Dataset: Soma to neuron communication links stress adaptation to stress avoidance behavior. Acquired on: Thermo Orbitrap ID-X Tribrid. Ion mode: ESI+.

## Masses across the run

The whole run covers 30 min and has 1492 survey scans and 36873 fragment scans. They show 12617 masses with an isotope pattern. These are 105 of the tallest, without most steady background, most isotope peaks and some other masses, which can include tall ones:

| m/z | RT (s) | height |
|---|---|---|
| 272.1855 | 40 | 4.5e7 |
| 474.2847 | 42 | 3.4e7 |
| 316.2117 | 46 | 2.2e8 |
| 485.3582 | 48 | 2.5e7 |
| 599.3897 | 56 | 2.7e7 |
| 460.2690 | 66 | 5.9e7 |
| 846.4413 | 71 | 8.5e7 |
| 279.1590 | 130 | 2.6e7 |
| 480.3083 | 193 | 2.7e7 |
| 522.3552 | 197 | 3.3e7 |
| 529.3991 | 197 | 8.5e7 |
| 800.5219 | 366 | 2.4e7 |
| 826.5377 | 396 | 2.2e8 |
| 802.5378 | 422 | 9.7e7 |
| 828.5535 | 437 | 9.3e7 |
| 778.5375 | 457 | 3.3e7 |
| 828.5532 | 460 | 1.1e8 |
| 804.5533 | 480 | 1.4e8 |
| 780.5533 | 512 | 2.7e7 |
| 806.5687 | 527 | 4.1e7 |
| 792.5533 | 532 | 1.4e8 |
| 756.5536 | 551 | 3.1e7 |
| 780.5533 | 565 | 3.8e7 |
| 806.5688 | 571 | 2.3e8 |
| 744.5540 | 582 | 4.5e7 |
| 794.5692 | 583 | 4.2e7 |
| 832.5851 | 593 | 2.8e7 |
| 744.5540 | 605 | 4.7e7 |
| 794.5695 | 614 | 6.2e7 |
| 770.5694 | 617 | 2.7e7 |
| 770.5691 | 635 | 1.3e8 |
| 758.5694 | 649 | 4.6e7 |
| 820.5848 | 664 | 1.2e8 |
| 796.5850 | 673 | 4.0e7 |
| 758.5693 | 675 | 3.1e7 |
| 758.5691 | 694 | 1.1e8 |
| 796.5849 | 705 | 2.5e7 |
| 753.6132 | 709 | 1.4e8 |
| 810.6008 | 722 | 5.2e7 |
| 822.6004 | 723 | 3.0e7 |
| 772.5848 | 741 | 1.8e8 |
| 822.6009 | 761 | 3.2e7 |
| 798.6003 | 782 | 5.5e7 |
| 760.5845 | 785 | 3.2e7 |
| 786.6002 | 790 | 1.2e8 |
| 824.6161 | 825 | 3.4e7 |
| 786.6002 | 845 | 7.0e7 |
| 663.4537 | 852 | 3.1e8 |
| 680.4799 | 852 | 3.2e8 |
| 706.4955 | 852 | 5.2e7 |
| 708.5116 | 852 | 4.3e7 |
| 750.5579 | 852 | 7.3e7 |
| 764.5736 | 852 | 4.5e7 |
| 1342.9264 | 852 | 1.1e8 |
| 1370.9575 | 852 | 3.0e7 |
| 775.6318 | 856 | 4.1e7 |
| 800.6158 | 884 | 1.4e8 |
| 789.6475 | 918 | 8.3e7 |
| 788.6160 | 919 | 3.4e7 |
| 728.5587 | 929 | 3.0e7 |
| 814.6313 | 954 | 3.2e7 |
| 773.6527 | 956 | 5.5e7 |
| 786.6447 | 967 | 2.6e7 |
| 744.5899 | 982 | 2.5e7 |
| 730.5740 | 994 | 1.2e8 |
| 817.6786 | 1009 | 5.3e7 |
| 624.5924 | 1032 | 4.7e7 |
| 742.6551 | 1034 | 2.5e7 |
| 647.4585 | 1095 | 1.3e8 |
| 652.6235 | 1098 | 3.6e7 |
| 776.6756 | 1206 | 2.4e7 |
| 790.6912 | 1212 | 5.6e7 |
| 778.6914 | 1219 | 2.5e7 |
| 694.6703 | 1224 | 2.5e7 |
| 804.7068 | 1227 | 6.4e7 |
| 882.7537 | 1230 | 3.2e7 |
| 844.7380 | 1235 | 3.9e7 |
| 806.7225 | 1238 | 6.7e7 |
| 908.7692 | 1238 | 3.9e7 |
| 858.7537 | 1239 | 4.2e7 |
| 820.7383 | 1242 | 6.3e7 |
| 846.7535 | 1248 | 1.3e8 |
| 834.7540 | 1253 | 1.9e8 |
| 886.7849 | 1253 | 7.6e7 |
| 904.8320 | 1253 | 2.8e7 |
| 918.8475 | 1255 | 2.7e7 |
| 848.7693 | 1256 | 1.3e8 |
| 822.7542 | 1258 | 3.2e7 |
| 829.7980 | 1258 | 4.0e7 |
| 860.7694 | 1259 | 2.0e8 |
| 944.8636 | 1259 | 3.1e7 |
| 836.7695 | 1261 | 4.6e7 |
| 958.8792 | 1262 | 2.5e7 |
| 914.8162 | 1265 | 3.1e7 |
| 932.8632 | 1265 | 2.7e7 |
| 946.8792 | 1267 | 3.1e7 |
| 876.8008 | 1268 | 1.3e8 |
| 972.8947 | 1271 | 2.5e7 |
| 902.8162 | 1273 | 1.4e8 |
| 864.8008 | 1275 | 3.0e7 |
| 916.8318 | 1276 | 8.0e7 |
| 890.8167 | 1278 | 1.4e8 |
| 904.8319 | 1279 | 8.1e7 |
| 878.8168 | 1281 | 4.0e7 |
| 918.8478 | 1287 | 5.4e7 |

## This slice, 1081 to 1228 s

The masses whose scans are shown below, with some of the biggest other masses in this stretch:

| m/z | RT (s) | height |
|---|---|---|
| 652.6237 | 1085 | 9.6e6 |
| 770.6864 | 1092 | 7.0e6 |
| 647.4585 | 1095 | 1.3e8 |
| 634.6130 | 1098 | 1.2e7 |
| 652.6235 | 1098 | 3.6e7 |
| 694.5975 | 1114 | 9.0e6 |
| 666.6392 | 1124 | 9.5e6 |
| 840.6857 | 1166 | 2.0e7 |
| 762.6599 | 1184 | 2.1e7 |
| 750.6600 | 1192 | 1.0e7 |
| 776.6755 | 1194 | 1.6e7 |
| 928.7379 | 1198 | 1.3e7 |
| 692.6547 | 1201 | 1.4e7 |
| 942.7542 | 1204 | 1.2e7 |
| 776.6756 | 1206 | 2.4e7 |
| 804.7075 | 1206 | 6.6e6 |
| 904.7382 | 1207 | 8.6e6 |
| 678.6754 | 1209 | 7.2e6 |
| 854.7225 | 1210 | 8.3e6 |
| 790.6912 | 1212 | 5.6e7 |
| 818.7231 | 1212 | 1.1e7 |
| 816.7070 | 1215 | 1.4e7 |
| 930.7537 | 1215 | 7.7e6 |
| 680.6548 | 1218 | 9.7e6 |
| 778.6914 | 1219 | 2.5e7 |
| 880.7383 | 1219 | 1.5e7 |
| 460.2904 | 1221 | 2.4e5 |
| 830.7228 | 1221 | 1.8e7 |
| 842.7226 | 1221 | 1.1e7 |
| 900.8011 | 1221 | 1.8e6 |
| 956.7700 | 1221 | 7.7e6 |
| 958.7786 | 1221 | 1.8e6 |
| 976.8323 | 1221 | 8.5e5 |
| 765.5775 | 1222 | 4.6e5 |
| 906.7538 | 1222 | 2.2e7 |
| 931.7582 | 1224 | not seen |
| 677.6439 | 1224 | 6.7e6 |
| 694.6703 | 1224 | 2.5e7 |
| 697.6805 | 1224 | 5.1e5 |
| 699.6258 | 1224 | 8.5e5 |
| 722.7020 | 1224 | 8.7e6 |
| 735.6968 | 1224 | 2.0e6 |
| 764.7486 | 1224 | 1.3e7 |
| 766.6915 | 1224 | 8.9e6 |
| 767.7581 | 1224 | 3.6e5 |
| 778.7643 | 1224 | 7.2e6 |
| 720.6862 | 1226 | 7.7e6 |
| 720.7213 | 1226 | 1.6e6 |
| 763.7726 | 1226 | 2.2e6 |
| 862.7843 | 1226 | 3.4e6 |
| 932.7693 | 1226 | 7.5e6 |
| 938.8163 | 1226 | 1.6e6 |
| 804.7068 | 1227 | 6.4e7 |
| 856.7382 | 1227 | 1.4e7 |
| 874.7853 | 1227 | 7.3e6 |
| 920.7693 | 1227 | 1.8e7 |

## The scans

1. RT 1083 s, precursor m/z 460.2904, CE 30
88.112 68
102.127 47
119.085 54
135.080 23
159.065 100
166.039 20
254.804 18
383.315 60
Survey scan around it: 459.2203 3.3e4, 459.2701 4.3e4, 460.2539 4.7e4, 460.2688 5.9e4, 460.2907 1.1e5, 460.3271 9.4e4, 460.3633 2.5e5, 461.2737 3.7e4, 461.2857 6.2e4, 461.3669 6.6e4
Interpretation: By mass alone: 159.065 C7H11O4+, 135.080 C9H11O+, 119.085 C9H11+, 102.127 C6H16N+, 88.112 C5H14N+. No confident formula. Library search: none. The spectrum may be mixed.

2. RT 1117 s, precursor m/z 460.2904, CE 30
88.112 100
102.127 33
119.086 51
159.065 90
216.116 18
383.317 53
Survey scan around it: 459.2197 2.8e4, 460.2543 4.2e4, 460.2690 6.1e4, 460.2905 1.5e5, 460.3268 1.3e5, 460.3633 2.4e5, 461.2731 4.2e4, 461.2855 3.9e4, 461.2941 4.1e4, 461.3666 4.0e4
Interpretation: By mass alone: 159.065 C7H11O4+, 119.086 C9H11+, 102.127 C6H16N+, 88.112 C5H14N+. No confident formula. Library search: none. The spectrum may be mixed.

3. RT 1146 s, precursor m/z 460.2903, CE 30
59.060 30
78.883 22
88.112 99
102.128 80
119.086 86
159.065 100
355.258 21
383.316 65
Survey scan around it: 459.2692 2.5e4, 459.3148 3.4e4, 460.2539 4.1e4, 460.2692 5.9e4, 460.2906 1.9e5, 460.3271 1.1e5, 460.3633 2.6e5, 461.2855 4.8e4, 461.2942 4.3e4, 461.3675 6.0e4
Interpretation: By mass alone: 159.065 C7H11O4+, 119.086 C9H11+, 102.128 C6H16N+, 88.112 C5H14N+, 59.060 C2H7N2+. No confident formula. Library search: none. The spectrum may be mixed.

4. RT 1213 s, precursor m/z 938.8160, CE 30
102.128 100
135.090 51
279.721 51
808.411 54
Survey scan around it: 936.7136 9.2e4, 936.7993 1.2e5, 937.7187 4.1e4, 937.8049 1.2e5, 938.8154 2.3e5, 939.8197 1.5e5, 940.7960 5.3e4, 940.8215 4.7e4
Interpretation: Tentative composition C60H108NO6+.

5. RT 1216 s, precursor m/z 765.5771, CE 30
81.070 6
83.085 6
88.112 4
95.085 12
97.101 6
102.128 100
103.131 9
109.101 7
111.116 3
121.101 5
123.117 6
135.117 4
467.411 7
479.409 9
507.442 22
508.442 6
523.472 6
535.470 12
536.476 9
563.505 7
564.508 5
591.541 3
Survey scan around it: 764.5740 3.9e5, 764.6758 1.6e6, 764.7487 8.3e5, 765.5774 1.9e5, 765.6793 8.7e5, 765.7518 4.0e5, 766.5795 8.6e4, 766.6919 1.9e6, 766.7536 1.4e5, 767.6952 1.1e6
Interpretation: By mass alone: 121.101 C9H13+, 109.101 C8H13+, 102.128 C6H16N+, 97.101 C7H13+, 95.085 C7H11+, 83.085 C6H11+, 81.070 C6H9+. No confident formula. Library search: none. The spectrum may be mixed.

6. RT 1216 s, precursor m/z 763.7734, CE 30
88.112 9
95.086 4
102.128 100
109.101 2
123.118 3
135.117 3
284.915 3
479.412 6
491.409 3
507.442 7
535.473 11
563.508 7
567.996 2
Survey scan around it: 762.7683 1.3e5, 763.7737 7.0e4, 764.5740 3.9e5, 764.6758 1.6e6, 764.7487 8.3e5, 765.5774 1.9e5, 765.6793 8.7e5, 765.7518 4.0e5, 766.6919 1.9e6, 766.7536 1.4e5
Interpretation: Tentative composition C50H100NO3+. The selected precursor is its M+1 isotope peak. Confidence 0.75.

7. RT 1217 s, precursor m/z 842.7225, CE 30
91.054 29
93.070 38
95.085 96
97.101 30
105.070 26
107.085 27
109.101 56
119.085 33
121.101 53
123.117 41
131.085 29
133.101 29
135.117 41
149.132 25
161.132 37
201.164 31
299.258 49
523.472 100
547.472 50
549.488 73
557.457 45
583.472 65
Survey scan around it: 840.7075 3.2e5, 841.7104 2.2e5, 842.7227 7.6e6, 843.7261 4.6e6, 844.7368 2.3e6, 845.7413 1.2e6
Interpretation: Lipid: TG 50:5 (C53H92O6, [M+NH4]+). Sum composition; the individual chains are not resolved.
Annotated peaks: 91.054: C7H7+; 93.070: C7H9+; 95.085: C7H11+; 97.101: C7H13+; 105.070: C8H9+; 107.085: C8H11+; 109.101: C8H13+; 119.085: C9H11+; 121.101: C9H13+; 123.117: C9H15+; 131.085: C10H11+; 133.101: C10H13+; 135.117: C10H15+; 149.132: C11H17+; 161.132: C12H17+; 201.164: C15H21+; 299.258: C18H35O3+; 523.472: C33H63O4+; 547.472: C35H63O4+; 549.488: C35H65O4+; 557.457: C36H61O4+; 583.472: C38H63O4+

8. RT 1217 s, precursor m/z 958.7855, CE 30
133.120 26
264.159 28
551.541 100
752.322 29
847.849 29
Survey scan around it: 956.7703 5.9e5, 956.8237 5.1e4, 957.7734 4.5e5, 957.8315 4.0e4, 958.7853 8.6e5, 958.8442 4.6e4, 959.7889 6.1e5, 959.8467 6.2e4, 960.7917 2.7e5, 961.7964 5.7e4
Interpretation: Tentative composition C62H104NO6+. Confidence 0.64.
Annotated peaks: 264.159: C15H22NO3+; 551.541: C39H69N+•

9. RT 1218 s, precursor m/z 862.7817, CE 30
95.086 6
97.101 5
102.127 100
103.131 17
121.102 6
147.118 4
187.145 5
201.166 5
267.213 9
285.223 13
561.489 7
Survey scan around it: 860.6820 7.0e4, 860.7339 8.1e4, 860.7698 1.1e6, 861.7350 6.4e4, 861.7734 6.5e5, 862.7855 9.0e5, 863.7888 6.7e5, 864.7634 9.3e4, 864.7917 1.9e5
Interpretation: By mass alone: 102.127 C6H16N+, 97.101 C7H13+, 95.086 C7H11+. No confident formula. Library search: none.

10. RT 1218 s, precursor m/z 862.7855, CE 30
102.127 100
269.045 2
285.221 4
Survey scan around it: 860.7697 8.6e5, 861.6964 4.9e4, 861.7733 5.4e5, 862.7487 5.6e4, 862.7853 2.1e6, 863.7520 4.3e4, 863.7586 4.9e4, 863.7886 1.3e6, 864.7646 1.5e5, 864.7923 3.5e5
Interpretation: Ion formula C54H104NO6+; adduct and structure open. Confidence 0.93.
Annotated peaks: 285.221: C20H29O+

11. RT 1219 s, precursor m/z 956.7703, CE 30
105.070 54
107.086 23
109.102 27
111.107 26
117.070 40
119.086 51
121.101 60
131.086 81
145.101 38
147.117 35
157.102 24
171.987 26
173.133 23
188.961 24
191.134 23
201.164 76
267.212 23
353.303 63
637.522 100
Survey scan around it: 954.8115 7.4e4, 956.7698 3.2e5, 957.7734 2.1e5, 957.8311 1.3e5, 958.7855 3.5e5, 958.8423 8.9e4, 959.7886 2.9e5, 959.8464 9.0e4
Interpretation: Ion formula C62H102NO6+; adduct and structure open. Confidence 0.99. Likely class: Glycerolipids.
Annotated peaks: 105.070: C8H9+; 107.086: C8H11+; 109.102: C8H13+; 117.070: C9H9+; 119.086: C9H11+; 121.101: C9H13+; 131.086: C10H11+; 145.101: C11H13+; 147.117: C11H15+; 157.102: C12H13+; 201.164: C15H21+; 353.303: C22H41O3+; 637.522: C45H67NO+•

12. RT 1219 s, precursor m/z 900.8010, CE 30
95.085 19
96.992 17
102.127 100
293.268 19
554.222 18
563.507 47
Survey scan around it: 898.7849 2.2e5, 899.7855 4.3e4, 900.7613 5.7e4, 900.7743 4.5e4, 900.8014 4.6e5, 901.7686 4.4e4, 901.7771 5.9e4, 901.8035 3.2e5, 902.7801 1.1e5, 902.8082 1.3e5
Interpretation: Ion formula C57H106NO6+; adduct and structure open. Confidence 0.90.
Annotated peaks: 95.085: C7H11+; 96.992: C4HO3+; 102.127: C6H16N+

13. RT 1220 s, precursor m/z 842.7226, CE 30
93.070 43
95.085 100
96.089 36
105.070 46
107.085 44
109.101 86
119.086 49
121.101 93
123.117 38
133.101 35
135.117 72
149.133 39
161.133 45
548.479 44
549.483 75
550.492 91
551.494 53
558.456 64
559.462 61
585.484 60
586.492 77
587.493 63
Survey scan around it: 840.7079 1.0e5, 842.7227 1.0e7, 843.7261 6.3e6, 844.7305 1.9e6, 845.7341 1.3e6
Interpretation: Tentative composition C53H96NO6+.
Annotated peaks: 93.070: C7H9+; 95.085: C7H11+; 105.070: C8H9+; 107.085: C8H11+; 109.101: C8H13+; 119.086: C9H11+; 121.101: C9H13+; 123.117: C9H15+; 133.101: C10H13+; 135.117: C10H15+; 161.133: C12H17+; 548.479: C35H64O4+•

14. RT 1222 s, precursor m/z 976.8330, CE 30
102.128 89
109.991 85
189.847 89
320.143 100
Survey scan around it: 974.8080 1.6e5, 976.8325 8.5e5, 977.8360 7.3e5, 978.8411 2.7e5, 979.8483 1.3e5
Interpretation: Ion formula C63H110NO6+; adduct and structure open. Confidence 0.93. Likely class: Glycerolipids.
Annotated peaks: 320.143: C24H18N+

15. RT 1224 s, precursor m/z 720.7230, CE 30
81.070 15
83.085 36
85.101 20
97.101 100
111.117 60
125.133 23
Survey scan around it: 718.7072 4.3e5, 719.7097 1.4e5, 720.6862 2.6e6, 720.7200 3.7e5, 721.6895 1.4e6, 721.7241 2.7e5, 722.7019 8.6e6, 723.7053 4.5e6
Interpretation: Probably Cer 47:0;O3, C47H95NO4, as [M+H-H2O]+. Confidence 0.76. The spectrum may be mixed.
Annotated peaks: 81.070: C6H9+; 83.085: C6H11+; 85.101: C6H13+; 97.101: C7H13+; 111.117: C8H15+; 125.133: C9H17+

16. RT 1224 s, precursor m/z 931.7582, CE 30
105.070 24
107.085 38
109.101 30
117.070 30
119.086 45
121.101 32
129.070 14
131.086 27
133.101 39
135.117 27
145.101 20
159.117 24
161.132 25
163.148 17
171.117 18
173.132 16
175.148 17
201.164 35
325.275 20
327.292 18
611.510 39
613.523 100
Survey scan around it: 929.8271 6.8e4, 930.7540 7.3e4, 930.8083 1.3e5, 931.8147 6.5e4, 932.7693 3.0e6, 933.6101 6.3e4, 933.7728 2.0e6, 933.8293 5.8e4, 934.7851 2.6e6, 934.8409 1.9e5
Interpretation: Tentative composition C60H100NO6+. Confidence 0.90. Likely class: Glycerolipids. The selected precursor is its M+1 isotope peak.

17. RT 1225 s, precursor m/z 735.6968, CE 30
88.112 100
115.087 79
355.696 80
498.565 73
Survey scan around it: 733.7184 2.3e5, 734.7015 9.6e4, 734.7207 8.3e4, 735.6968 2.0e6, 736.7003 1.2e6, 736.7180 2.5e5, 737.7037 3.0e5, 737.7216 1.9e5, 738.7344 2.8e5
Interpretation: Ion formula C46H91N2O4+; adduct and structure open. This ion alone may not settle the call. Confidence 0.97.
Annotated peaks: 88.112: C5H14N+; 115.087: C5H11N2O+

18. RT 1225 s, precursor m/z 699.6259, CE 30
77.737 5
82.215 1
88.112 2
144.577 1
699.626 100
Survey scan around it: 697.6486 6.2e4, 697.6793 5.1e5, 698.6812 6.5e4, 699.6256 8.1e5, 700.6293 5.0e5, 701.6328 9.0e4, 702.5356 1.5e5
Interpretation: Ion formula C44H84NaO4+; adduct and structure open. This ion alone may not settle the call.

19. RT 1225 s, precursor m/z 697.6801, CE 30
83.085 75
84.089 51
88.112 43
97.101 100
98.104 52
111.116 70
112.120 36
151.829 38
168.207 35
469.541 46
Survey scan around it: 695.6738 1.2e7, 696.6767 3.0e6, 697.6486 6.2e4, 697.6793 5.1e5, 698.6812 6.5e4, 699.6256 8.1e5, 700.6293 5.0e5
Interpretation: Tentative composition C43H89N2O4+. This ion alone may not settle the call. Confidence 0.78.
Annotated peaks: 83.085: C6H11+; 88.112: C5H14N+; 97.101: C7H13+; 111.116: C8H15+

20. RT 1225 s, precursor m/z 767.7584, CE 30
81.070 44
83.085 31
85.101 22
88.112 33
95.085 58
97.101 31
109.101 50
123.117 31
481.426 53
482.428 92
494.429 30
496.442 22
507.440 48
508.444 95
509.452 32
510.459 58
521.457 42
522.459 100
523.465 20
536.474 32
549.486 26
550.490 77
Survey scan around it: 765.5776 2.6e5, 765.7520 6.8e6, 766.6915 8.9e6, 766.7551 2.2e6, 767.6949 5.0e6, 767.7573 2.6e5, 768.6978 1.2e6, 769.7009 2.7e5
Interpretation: Tentative composition C48H99N2O4+. This ion alone may not settle the call. Some main peaks are unassigned, so the spectrum may be mixed. The spectrum may be mixed.

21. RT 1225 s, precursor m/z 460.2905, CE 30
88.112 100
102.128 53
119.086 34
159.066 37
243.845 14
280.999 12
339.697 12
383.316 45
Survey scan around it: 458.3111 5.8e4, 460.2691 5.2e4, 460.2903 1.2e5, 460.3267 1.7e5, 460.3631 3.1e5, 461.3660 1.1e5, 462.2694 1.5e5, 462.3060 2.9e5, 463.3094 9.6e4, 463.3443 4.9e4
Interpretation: By mass alone: 119.086 C9H11+, 102.128 C6H16N+, 88.112 C5H14N+. No confident formula. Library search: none. The spectrum may be mixed.

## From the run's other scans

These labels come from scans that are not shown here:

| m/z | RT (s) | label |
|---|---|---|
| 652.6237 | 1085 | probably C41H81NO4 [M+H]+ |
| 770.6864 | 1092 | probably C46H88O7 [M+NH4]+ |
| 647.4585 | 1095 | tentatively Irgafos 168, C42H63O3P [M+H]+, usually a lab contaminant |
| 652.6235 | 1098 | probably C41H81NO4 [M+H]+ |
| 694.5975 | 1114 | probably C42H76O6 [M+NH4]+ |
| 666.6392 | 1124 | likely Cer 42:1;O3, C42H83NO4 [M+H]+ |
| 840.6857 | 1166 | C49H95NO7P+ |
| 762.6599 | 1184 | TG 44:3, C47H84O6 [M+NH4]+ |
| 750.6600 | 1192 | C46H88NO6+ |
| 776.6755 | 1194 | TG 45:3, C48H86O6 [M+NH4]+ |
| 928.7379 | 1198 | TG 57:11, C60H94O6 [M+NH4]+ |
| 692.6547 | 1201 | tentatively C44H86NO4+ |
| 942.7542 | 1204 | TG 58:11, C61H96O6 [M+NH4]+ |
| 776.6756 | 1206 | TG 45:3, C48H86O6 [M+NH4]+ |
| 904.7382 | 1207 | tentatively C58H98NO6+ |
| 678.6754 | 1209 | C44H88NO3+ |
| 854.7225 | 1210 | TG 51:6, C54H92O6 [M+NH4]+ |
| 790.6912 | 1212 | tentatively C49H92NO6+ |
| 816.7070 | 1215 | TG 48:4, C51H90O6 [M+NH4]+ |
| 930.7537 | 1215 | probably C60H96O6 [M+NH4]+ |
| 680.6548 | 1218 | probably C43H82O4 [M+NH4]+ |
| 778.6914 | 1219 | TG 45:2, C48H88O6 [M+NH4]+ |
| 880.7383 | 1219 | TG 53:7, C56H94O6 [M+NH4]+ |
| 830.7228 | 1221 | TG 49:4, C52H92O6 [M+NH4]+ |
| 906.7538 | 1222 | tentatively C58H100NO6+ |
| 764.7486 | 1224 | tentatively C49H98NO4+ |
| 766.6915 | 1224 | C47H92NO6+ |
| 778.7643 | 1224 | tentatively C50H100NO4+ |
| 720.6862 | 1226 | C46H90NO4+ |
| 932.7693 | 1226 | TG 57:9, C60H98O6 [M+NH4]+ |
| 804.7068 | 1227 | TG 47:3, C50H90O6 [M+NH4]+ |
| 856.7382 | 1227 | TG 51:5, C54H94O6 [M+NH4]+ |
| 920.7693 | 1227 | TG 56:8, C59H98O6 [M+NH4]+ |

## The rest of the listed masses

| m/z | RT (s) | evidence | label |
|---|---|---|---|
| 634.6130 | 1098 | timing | probably [M+H-H2O]+ of the molecule that gives 652.6235 (C41H81NO4) |
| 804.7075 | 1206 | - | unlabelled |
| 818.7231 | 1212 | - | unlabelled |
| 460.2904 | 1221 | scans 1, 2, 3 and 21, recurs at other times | unlabelled (perhaps background, or a peak's tail) |
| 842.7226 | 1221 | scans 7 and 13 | TG 50:5, C53H92O6 [M+NH4]+ |
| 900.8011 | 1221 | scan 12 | C57H106NO6+ |
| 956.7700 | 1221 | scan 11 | C62H102NO6+ |
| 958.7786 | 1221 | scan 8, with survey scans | probably an isotope peak of 956.7700, and not the ion that its scan alone suggests |
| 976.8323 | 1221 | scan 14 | C63H110NO6+ |
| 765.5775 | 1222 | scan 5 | unlabelled |
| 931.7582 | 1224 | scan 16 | perhaps an isotope peak of C60H100NO6+ (not in the survey scan, so doubtful) |
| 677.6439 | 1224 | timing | probably [M+H]+ of the molecule that gives 699.6258 (C44H84O4) |
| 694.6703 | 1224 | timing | probably [M+NH4]+ of the molecule that gives 699.6258 (C44H84O4) |
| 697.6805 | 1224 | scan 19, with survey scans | probably an isotope peak of 694.6703, and not the ion that its scan alone suggests |
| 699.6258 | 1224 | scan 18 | probably C44H84NaO4+, which with 677.6439 and 694.6703 fits [M+Na]+ of C44H84O4 |
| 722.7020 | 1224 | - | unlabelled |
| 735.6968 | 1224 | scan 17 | probably C46H91N2O4+ |
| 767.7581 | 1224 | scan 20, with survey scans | probably an isotope peak of 764.7486, and not the ion that its scan alone suggests |
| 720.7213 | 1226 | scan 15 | likely Cer 47:0;O3, C47H95NO4 [M+H-H2O]+ (the spectrum may be mixed) |
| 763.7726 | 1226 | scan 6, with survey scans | probably an isotope peak of 762.7693 |
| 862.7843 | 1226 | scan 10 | C54H104NO6+ |
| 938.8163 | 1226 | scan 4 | tentatively C60H108NO6+ |
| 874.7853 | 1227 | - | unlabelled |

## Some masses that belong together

- At 1098 s, 2 masses probably come from one molecule, C41H81NO4: 652.6235 [M+H]+ and 634.6130 [M+H-H2O]+.
- At 1224 s, 3 masses probably come from one molecule, C44H84O4: 699.6258 [M+Na]+, 677.6439 [M+H]+ and 694.6703 [M+NH4]+.